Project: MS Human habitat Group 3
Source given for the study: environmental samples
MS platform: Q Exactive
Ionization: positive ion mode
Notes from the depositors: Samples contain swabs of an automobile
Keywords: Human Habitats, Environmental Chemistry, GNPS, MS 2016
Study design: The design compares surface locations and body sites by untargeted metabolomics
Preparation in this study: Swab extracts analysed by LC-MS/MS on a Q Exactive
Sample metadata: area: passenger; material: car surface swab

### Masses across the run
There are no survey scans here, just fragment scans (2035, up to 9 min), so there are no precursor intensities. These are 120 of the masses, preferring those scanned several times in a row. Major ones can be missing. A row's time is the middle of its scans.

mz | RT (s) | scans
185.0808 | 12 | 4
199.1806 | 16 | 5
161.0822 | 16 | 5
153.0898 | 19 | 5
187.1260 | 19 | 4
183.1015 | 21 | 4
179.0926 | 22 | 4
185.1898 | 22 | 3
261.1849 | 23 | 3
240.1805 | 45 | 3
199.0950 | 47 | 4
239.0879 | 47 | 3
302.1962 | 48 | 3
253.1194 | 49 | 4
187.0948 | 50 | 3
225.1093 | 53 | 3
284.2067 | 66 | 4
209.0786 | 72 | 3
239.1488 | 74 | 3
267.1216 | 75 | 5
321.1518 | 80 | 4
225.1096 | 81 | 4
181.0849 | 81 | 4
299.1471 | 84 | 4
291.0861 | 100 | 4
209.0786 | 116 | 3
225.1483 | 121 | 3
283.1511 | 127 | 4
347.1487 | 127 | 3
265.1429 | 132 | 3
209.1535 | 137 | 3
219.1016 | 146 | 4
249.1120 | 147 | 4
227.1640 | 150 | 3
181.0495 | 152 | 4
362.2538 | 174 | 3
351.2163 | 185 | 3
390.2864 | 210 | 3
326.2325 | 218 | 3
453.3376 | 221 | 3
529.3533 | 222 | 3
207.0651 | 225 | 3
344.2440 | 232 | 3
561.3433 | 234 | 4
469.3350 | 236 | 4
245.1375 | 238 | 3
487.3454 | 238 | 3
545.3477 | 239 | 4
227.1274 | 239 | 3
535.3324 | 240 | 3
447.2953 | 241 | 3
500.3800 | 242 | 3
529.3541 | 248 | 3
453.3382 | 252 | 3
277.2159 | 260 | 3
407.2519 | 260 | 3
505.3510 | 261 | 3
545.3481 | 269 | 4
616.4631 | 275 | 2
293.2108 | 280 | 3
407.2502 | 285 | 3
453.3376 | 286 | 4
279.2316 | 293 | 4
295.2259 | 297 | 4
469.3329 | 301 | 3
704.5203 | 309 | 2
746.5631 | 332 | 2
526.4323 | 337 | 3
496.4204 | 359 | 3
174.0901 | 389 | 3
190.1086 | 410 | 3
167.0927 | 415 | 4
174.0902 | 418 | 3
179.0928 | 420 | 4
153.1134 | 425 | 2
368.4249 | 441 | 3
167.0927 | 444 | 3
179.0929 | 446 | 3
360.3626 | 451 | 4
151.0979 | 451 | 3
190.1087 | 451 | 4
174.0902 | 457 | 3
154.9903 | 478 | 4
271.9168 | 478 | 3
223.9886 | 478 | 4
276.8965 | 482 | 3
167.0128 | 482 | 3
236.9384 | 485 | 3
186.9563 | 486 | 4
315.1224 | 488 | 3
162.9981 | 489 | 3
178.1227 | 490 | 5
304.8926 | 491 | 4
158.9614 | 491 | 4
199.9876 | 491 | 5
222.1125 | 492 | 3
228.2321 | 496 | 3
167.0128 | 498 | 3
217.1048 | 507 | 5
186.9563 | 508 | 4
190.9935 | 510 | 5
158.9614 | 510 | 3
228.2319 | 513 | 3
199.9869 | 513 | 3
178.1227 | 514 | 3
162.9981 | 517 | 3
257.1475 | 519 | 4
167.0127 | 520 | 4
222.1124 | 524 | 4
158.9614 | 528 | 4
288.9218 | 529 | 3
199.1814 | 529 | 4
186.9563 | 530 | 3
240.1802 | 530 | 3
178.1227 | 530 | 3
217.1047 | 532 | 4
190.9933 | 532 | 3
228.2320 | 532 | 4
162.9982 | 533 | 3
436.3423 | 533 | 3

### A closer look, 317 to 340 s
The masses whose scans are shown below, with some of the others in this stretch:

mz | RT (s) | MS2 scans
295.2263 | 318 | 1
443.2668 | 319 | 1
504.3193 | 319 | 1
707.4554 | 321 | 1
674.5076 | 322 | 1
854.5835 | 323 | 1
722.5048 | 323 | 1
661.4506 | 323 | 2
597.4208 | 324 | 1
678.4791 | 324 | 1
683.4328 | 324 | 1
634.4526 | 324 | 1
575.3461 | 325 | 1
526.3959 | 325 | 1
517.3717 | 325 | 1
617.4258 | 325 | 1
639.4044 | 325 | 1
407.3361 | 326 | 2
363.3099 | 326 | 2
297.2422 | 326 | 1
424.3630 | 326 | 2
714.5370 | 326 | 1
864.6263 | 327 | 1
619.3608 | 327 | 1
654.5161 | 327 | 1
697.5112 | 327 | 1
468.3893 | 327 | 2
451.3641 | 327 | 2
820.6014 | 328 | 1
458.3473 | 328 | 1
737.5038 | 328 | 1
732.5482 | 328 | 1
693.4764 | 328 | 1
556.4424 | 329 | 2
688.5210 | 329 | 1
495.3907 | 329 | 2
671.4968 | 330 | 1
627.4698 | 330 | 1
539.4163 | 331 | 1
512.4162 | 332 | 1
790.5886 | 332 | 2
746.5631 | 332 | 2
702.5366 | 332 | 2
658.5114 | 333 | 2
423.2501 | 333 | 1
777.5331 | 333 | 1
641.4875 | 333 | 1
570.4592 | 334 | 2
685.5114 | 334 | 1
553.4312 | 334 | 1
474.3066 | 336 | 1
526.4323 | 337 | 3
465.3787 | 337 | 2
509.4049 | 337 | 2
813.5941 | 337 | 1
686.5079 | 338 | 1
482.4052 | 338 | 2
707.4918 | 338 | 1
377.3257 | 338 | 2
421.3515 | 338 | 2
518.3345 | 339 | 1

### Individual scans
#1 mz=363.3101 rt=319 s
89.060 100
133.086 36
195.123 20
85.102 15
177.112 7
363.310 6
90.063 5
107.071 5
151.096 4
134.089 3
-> Composition C20H43O5+; not identified further.
Peak formulas, by exact mass:
- 85.102 C6H13+
- 107.071 C4H11O3+
- 151.096 C6H15O4+
- 195.123 C8H19O5+
- 363.310 C20H43O5+ (precursor)

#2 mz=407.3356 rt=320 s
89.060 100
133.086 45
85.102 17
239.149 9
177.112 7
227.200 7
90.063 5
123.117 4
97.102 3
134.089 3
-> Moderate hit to Laureth-5, O(CCCCCCCCCCCC)CCOCCOCCOCCOCCO; C22H46O6 as [M+H]+. The formula is firmer than the structure. Chain isomers are possible.
Peak formulas, by exact mass:
- 85.102 C6H13+
- 97.102 C7H13+
- 239.149 C10H23O6+

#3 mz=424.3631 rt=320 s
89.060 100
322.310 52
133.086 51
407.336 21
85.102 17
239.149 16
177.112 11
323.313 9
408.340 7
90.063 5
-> Elutes with scan 2, and the two masses fit one molecule, C22H46O6, as [M+H]+ there and [M+NH4]+ here. The ion is then C22H50NO6+.
Peak formulas, by exact mass:
- 85.102 C6H13+
- 239.149 C10H23O6+
- 322.310 C21H40NO+
- 407.336 C22H47O6+ (NH3 lost)

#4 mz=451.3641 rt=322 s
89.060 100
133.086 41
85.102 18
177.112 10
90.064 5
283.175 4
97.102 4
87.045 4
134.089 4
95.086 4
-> Composition C24H51O7+; not identified further.
Peak formulas, by exact mass:
- 85.102 C6H13+

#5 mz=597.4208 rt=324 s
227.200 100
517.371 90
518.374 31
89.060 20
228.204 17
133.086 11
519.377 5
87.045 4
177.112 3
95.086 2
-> Tentatively CCCCCCCCCCCC(=O)OCCOCCOCCOCCOCCOCCOCCOCCOCCO or a related isomer (C30H60O11, [M+H]+).

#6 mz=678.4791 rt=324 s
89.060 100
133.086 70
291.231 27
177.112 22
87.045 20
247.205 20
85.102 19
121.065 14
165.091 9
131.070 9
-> Tentatively CCCCCCCCCc1ccc(OCCOCCOCCOCCOCCOCCOCCOCCOCCOCCO)cc1 or a related isomer (C35H64O11, [M+NH4]+).
Peak formulas, by exact mass:
- 85.102 C6H13+
- 87.045 C4H7O2+
- 89.060 C4H9O2+
- 121.065 C8H9O+
- 131.070 C6H11O3+
- 165.091 C10H13O2+
- 177.112 C8H17O4+
- 247.205 C17H27O+
- 291.231 C19H31O2+
Candidates for C35H64O11 [M+NH4]+, with the chance of each:
- CCCCCCCCCc1ccc(OCCOCCOCCOCCOCCOCCOCCOCCOCCOCCO)cc1: 0.18
- CCCCCCC(C)(C)c1ccc(OCCOCCOCCOCCOCCOCCOCCOCCOCCOCCO)cc1: 0.14
- CC(C)CC(C)CC(C)c1ccc(OCCOCCOCCOCCOCCOCCOCCOCCOCCOCCO)cc1: 0.06
- something else: 0.62

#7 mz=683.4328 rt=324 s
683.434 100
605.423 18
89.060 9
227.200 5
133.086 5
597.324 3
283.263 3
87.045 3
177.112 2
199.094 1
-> Elutes with scan 6, and the two masses fit one molecule, C35H64O11, as [M+NH4]+ there and [M+Na]+ here. So this ion is probably C35H64NaO11+.
Peak formulas, by exact mass:
- 87.045 C4H7O2+
- 89.060 C4H9O2+
- 177.112 C8H17O4+
- 199.094 C8H16NaO4+
- 227.200 C14H27O2+
- 283.263 C18H35O2+
- 597.324 C29H50NaO11+ (C6H14 lost)
- 683.434 C35H64NaO11+ (precursor)

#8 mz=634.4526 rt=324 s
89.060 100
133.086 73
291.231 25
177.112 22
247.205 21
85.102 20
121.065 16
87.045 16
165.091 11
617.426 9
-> Level 2: Nonoxynol-9 | C33H60O10 | [M+NH4]+ | CCCCCCCCCc1ccc(OCCOCCOCCOCCOCCOCCOCCOCCOCCO)cc1.
Peak formulas, by exact mass:
- 85.102 C6H13+ (piece *CCCCCC)
- 87.045 C4H7O2+
- 89.060 C4H9O2+ (piece *CCOCCO)
- 121.065 C8H9O+
- 165.091 C10H13O2+
- 177.112 C8H17O4+ (piece *CCOCCOCCOCCO)
- 247.205 C17H27O+ (piece *CCOc1ccc(CCCCCCCCC)cc1)
- 291.231 C19H31O2+ (piece *CCOCCOc1ccc(CCCCCCCCC)cc1)
- 617.426 C33H61O10+ (NH3 lost)

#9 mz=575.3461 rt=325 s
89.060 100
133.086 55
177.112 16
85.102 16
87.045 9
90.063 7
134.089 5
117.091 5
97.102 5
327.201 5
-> Tentatively CCCCCCCCCCCCOCCOCCOCCOCCOCCOCCOCCOS(=O)(=O)O or a related isomer (C26H54O11S, [M+H]+).
Peak formulas, by exact mass:
- 85.102 C6H13+
- 87.045 C4H7O2+
- 89.060 C4H9O2+
- 97.102 C7H13+
- 117.091 C6H13O2+
- 177.112 C8H17O4+
- 327.201 C14H31O8+

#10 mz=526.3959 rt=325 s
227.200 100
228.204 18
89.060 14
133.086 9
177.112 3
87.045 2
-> Likely CCCCCCCCCCCC(=O)OCCOCCOCCOCCOCCOCCOCCO or a close isomer (C26H52O9, [M+NH4]+).
Peak formulas, by exact mass:
- 89.060 C4H9O2+
- 227.200 C14H27O2+

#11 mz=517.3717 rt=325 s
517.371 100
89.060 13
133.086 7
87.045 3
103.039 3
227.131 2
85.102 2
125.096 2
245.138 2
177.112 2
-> Ion C26H54NaO8+, likely [M+Na]+ of C26H54O8; structure open. This ion alone may not settle the call.
Peak formulas, by exact mass:
- 85.102 C6H13+
- 87.045 C4H7O2+
- 89.060 C4H9O2+
- 103.039 C4H7O3+
- 125.096 C8H13O+
- 177.112 C8H17O4+
- 245.138 C12H21O5+
- 517.371 C26H54NaO8+ (precursor)

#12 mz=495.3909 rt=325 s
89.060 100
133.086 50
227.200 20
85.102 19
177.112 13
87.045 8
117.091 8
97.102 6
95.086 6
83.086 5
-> Appears at about the same time as scan 11, and together they fit one molecule, C26H54O8, as [M+Na]+ there and [M+H]+ here. The ion is then C26H55O8+.
Peak formulas, by exact mass:
- 83.086 C6H11+
- 85.102 C6H13+
- 87.045 C4H7O2+
- 89.060 C4H9O2+
- 95.086 C7H11+
- 97.102 C7H13+
- 117.091 C6H13O2+
- 177.112 C8H17O4+
- 227.200 C14H27O2+
Candidates for C26H54O8 [M+H]+, with the chance of each:
- Dodecylheptaglycol, CCCCCCCCCCCCOCCOCCOCCOCCOCCOCCOCCO: 0.49
- something else: 0.51

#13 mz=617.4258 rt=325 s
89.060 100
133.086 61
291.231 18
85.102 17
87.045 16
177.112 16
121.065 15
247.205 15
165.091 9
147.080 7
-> Appears at about the same time as scan 8, and the two masses fit one molecule, C33H60O10, as [M+NH4]+ there and [M+H]+ here. Nonoxynol-9, CCCCCCCCCc1ccc(OCCOCCOCCOCCOCCOCCOCCOCCOCCO)cc1 or a close isomer (C33H60O10, [M+H]+).
Peak formulas, by exact mass:
- 85.102 C6H13+
- 87.045 C4H7O2+
- 89.060 C4H9O2+
- 121.065 C8H9O+
- 147.080 C10H11O+
- 165.091 C10H13O2+
- 177.112 C8H17O4+
- 247.205 C17H27O+
- 291.231 C19H31O2+
Candidates for C33H60O10 [M+H]+, with the chance of each:
- Nonoxynol-9, CCCCCCCCCc1ccc(OCCOCCOCCOCCOCCOCCOCCOCCOCCO)cc1: 0.38
- CCC(C)CC(C)(CC)c1ccc(OCCOCCOCCOCCOCCOCCOCCOCCOCCO)cc1: 0.13
- CCC(C)CCC(CC)c1ccc(OCCOCCOCCOCCOCCOCCOCCOCCOCCO)cc1: 0.09
- CCCCCCC(C)(C)c1ccc(OCCOCCOCCOCCOCCOCCOCCOCCOCCO)cc1: 0.06
- something else: 0.34

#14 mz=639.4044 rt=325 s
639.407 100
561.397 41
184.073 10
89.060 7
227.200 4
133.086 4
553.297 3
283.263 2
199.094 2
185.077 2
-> Ion C33H60NaO10+, likely [M+Na]+ of C33H60O10; structure open.

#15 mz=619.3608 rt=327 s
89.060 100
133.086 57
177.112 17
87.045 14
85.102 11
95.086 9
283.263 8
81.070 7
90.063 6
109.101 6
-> Fragments with one fitting formula: 109.101 C8H13+, 95.086 C7H11+, 89.060 C4H9O2+, 87.045 C4H7O2+, 85.102 C6H13+, 81.070 C6H9+. Formula: undetermined. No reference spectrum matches.

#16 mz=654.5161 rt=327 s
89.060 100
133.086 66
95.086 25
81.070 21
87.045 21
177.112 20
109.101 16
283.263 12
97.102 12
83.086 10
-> Ion formula probably C34H72NO10+.
Peak formulas, by exact mass:
- 81.070 C6H9+
- 83.086 C6H11+
- 87.045 C4H7O2+
- 95.086 C7H11+
- 97.102 C7H13+
- 109.101 C8H13+
- 283.263 C18H35O2+
Candidates for C34H68O10 [M+NH4]+, with the chance of each:
- CCCCCCCCCCCCCCCCCC(=O)OCCOCCOCCOCCOCCOCCOCCOCCO: 0.43
- something else: 0.57

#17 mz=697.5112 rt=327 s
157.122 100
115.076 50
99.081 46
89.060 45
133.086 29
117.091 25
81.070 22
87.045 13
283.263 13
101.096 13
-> Ion formula probably C36H73O12+.
Peak formulas, by exact mass:
- 81.070 C6H9+
- 87.045 C4H7O2+
- 89.060 C4H9O2+
- 99.081 C6H11O+
- 101.096 C6H13O+
- 115.076 C6H11O2+
- 117.091 C6H13O2+
- 157.122 C9H17O2+
- 283.263 C18H35O2+
Candidates for C36H72O12 [M+H]+, with the chance of each:
- C=CCOCC(C)OCC(C)OCC(C)OCC(C)OCC(C)OCC(C)OCC(C)OCC(C)OCC(C)OCC(C)OCC(C)O (in silico): 0.12
- something else: 0.88

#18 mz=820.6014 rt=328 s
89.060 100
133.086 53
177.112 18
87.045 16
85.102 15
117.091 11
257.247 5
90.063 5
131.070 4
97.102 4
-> Tentatively CCCCCCCCCCCCOCCOCCOCCOCCOCCOCCOCCOCCOCCOCCOCCOCCOCCOCCO or a related isomer (C40H82O15, [M+NH4]+).
Peak formulas, by exact mass:
- 85.102 C6H13+
- 87.045 C4H7O2+
- 89.060 C4H9O2+
- 117.091 C6H13O2+
- 131.070 C6H11O3+
- 177.112 C8H17O4+
- 257.247 C16H33O2+

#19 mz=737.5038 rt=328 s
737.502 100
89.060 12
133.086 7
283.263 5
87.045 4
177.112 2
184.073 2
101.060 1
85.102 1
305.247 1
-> Fragments with one fitting formula: 101.060 C5H9O2+, 89.060 C4H9O2+, 87.045 C4H7O2+, 85.102 C6H13+. Tentative formulas, best first: C38H73O13+ 0.46. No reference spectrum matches.

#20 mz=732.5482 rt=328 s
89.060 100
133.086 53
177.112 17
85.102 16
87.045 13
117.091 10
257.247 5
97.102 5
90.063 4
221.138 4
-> Tentatively CCCCCCCCCCCCOCCOCCOCCOCCOCCOCCOCCOCCOCCOCCOCCOCCO or a related isomer (C36H74O13, [M+NH4]+).
Peak formulas, by exact mass:
- 85.102 C6H13+
- 87.045 C4H7O2+
- 89.060 C4H9O2+
- 97.102 C7H13+
- 117.091 C6H13O2+
- 177.112 C8H17O4+
- 221.138 C10H21O5+
- 257.247 C16H33O2+

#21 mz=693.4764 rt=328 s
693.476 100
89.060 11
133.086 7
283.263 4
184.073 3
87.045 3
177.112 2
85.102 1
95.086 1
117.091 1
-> Fragments with one fitting formula: 117.091 C6H13O2+, 95.086 C7H11+, 89.060 C4H9O2+, 87.045 C4H7O2+, 85.102 C6H13+. Tentative formulas, best first: C36H69O12+ 0.26. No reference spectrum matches.

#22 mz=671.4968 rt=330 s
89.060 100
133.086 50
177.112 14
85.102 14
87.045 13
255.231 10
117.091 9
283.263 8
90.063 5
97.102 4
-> Ion formula probably C34H71O12+. Likely class: Organooxygen compounds.
Peak formulas, by exact mass:
- 85.102 C6H13+
- 87.045 C4H7O2+
- 89.060 C4H9O2+
- 117.091 C6H13O2+
- 177.112 C8H17O4+
- 255.231 C16H31O2+
- 283.263 C18H35O2+

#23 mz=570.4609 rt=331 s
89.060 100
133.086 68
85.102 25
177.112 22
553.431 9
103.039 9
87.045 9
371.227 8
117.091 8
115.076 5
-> Ion C29H64NO9+, likely [M+NH4]+ of C29H60O9; structure open. Likely class: Organooxygen compounds.
Peak formulas, by exact mass:
- 85.102 C6H13+
- 87.045 C4H7O2+
- 89.060 C4H9O2+
- 103.039 C4H7O3+
- 115.076 C6H11O2+
- 117.091 C6H13O2+
- 177.112 C8H17O4+
- 371.227 C16H35O9+
- 553.431 C29H61O9+ (NH3 lost)

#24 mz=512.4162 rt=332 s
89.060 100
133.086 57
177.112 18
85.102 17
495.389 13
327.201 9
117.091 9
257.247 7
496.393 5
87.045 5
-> Likely Dodecylheptaglycol, CCCCCCCCCCCCOCCOCCOCCOCCOCCOCCOCCO or a close isomer (C26H54O8, [M+NH4]+).
Peak formulas, by exact mass:
- 85.102 C6H13+
- 87.045 C4H7O2+
- 89.060 C4H9O2+
- 117.091 C6H13O2+
- 177.112 C8H17O4+
- 257.247 C16H33O2+
- 327.201 C14H31O8+
- 495.389 C26H55O8+ (NH3 lost)

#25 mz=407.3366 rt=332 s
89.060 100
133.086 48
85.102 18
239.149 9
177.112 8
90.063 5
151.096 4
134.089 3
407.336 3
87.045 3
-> Level 3: C22H46O6 | [M+H]+ | Laureth-5 or isomer | C(CCCC)CCCCCCCOCCOCCOCCOCCOCCO Branching and double-bond position are not determined by this spectrum.
Peak formulas, by exact mass:
- 85.102 C6H13+
- 151.096 C6H15O4+
- 239.149 C10H23O6+
- 407.336 C22H47O6+ (precursor)

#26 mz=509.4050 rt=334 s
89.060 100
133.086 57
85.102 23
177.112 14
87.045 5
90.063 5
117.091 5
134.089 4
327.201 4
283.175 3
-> Ion C27H57O8+, likely [M+H]+ of C27H56O8; structure open.
Peak formulas, by exact mass:
- 85.102 C6H13+
- 87.045 C4H7O2+
- 117.091 C6H13O2+
Candidates for C27H56O8 [M+H]+, with the chance of each:
- CCCCCCCCCCCCCOCCOCCOCCOCCOCCOCCOCCO: 0.13
- CC(C)CCCCCCCCCCOCCOCCOCCOCCOCCOCCOCCO: 0.09
- something else: 0.78

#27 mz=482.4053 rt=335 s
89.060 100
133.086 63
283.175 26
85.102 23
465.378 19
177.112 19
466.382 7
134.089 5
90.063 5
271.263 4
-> Ion C25H56NO7+, likely [M+NH4]+ of C25H52O7; structure open.
Peak formulas, by exact mass:
- 85.102 C6H13+
- 283.175 C12H27O7+
- 465.378 C25H53O7+ (NH3 lost)

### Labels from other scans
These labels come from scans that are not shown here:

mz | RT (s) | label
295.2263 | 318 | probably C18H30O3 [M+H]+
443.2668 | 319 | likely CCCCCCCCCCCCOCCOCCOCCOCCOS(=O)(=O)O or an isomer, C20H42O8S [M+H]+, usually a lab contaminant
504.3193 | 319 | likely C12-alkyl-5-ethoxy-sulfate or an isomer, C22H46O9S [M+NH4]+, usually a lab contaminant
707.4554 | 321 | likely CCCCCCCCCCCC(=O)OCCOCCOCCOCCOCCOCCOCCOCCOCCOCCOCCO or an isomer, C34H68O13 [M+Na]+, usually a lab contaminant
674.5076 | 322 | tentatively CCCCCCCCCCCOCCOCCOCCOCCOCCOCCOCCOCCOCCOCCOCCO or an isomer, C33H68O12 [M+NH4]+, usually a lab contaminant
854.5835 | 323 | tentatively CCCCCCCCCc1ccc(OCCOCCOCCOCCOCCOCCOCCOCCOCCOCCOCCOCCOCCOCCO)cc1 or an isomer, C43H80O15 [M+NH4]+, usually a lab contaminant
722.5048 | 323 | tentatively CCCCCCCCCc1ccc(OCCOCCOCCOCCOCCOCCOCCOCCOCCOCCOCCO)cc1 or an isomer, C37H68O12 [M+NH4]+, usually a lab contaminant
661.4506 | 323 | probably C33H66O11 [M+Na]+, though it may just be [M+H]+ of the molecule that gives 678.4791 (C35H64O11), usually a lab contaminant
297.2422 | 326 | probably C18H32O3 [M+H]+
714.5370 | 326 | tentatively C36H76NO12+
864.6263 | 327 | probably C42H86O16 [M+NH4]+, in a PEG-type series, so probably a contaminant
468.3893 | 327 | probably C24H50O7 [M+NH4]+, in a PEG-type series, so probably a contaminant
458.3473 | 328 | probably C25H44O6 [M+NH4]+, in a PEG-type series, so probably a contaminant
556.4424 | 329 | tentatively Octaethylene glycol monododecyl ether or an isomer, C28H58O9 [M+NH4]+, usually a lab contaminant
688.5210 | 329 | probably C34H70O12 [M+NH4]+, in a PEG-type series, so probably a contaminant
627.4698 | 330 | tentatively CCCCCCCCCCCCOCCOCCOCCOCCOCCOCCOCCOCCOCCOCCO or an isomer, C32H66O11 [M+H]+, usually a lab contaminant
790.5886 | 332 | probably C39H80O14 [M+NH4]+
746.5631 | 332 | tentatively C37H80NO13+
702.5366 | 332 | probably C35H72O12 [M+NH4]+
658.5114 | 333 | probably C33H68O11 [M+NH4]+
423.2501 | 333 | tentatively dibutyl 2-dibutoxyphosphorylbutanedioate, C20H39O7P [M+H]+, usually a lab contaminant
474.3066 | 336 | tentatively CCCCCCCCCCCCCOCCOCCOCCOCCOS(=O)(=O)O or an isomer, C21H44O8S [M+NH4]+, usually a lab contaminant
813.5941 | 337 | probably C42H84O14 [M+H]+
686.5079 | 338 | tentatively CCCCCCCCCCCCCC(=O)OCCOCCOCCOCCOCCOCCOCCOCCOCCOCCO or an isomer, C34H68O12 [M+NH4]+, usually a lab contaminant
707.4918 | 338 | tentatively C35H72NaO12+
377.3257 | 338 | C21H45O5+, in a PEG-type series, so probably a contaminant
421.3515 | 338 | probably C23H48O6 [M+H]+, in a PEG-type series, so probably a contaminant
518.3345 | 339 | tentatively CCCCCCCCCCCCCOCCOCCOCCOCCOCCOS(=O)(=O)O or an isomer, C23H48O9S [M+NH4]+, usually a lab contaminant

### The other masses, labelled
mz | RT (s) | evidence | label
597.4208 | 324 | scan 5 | tentatively CCCCCCCCCCCC(=O)OCCOCCOCCOCCOCCOCCOCCOCCOCCO or an isomer, C30H60O11 [M+H]+, usually a lab contaminant
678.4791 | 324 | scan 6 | tentatively CCCCCCCCCc1ccc(OCCOCCOCCOCCOCCOCCOCCOCCOCCOCCO)cc1 or an isomer, C35H64O11 [M+NH4]+, usually a lab contaminant
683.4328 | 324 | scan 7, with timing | probably [M+Na]+ of the molecule that gives 678.4791 (C35H64O11), usually a lab contaminant
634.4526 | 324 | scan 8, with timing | probably [M+NH4]+ of the molecule that gives 617.4258 (Nonoxynol-9 or an isomer), usually a lab contaminant
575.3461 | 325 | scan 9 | tentatively CCCCCCCCCCCCOCCOCCOCCOCCOCCOCCOCCOS(=O)(=O)O or an isomer, C26H54O11S [M+H]+, usually a lab contaminant
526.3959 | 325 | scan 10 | likely CCCCCCCCCCCC(=O)OCCOCCOCCOCCOCCOCCOCCO or an isomer, C26H52O9 [M+NH4]+, usually a lab contaminant
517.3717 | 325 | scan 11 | probably C26H54O8 [M+Na]+
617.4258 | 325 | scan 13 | Nonoxynol-9 or an isomer, C33H60O10 [M+H]+, usually a lab contaminant
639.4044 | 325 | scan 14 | probably C33H60O10 [M+Na]+
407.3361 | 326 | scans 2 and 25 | tentatively Laureth-5 or an isomer, C22H46O6 [M+H]+, usually a lab contaminant
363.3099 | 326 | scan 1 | C20H43O5+
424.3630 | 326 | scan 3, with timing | probably [M+NH4]+ of the molecule that gives 407.3361 (tentatively Laureth-5 or an isomer), usually a lab contaminant
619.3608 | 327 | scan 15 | unlabelled
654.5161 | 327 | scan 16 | tentatively C34H72NO10+
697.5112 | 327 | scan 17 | tentatively C36H73O12+
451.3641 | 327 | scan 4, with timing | probably [M+H]+ of the molecule that gives 468.3893 (C24H50O7), in a PEG-type series, so probably a contaminant
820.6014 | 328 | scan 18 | tentatively CCCCCCCCCCCCOCCOCCOCCOCCOCCOCCOCCOCCOCCOCCOCCOCCOCCOCCO or an isomer, C40H82O15 [M+NH4]+, usually a lab contaminant
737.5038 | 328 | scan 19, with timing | probably [M+Na]+ of the molecule that gives 732.5482 (C36H74O13), usually a lab contaminant
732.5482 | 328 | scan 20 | tentatively CCCCCCCCCCCCOCCOCCOCCOCCOCCOCCOCCOCCOCCOCCOCCOCCO or an isomer, C36H74O13 [M+NH4]+, usually a lab contaminant
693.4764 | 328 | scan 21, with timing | probably [M+Na]+ of the molecule that gives 688.5210 (C34H70O12), in a PEG-type series, so probably a contaminant
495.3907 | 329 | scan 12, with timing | probably [M+H]+ of the molecule that gives 512.4162 (likely Dodecylheptaglycol or an isomer), usually a lab contaminant
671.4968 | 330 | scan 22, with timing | probably [M+H]+ of the molecule that gives 688.5210 (C34H70O12), in a PEG-type series, so probably a contaminant
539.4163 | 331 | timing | probably [M+H]+ of the molecule that gives 556.4424 (tentatively Octaethylene glycol monododecyl ether or an isomer), usually a lab contaminant
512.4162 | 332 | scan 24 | likely Dodecylheptaglycol or an isomer, C26H54O8 [M+NH4]+, usually a lab contaminant
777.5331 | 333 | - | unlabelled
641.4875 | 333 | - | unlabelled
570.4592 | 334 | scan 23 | probably C29H60O9 [M+NH4]+, in a PEG-type series, so probably a contaminant
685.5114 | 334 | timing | probably [M+H]+ of the molecule that gives 702.5366 (C35H72O12)
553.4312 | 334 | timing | probably [M+H]+ of the molecule that gives 570.4592 (C29H60O9), in a PEG-type series, so probably a contaminant
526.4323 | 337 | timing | probably [M+NH4]+ of the molecule that gives 509.4049 (C27H56O8), in a PEG-type series, so probably a contaminant
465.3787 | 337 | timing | probably [M+H]+ of the molecule that gives 482.4052 (C25H52O7), in a PEG-type series, so probably a contaminant
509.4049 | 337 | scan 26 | probably C27H56O8 [M+H]+, in a PEG-type series, so probably a contaminant
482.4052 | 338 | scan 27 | probably C25H52O7 [M+NH4]+, in a PEG-type series, so probably a contaminant

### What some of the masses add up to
- At 324 s, 2 masses probably come from one molecule, tentatively CCCCCCCCCc1ccc(OCCOCCOCCOCCOCCOCCOCCOCCOCCOCCO)cc1 or an isomer (C35H64O11), usually a lab contaminant: 678.4791 [M+NH4]+ and 683.4328 [M+Na]+.
- At 325 s, 2 masses probably come from one molecule, Nonoxynol-9 or an isomer (C33H60O10), usually a lab contaminant: 617.4258 [M+H]+ and 634.4526 [M+NH4]+.
- At 326 s, 2 masses probably come from one molecule, tentatively Laureth-5 or an isomer (C22H46O6), usually a lab contaminant: 407.3361 [M+H]+ and 424.3630 [M+NH4]+.
- At 327 s, 2 masses probably come from one molecule, C24H50O7, in a PEG-type series, so probably a contaminant: 468.3893 [M+NH4]+ and 451.3641 [M+H]+.
- At 328 s, 2 masses probably come from one molecule, tentatively CCCCCCCCCCCCOCCOCCOCCOCCOCCOCCOCCOCCOCCOCCOCCOCCO or an isomer (C36H74O13), usually a lab contaminant: 732.5482 [M+NH4]+ and 737.5038 [M+Na]+.
- At 329 s, 2 masses probably come from one molecule, tentatively Octaethylene glycol monododecyl ether or an isomer (C28H58O9), usually a lab contaminant: 556.4424 [M+NH4]+ and 539.4163 [M+H]+.
- At 329 s, 3 masses probably come from one molecule, C34H70O12, in a PEG-type series, so probably a contaminant: 688.5210 [M+NH4]+, 671.4968 [M+H]+ and 693.4764 [M+Na]+.
- At 332 s, 2 masses probably come from one molecule, likely Dodecylheptaglycol or an isomer (C26H54O8), usually a lab contaminant: 512.4162 [M+NH4]+ and 495.3907 [M+H]+.
- At 332 s, 2 masses probably come from one molecule, C35H72O12: 702.5366 [M+NH4]+ and 685.5114 [M+H]+.
- At 334 s, 2 masses probably come from one molecule, C29H60O9, in a PEG-type series, so probably a contaminant: 570.4592 [M+NH4]+ and 553.4312 [M+H]+.
- At 337 s, 2 masses probably come from one molecule, C27H56O8, in a PEG-type series, so probably a contaminant: 509.4049 [M+H]+ and 526.4323 [M+NH4]+.
- At 338 s, 2 masses probably come from one molecule, C25H52O7, in a PEG-type series, so probably a contaminant: 482.4052 [M+NH4]+ and 465.3787 [M+H]+.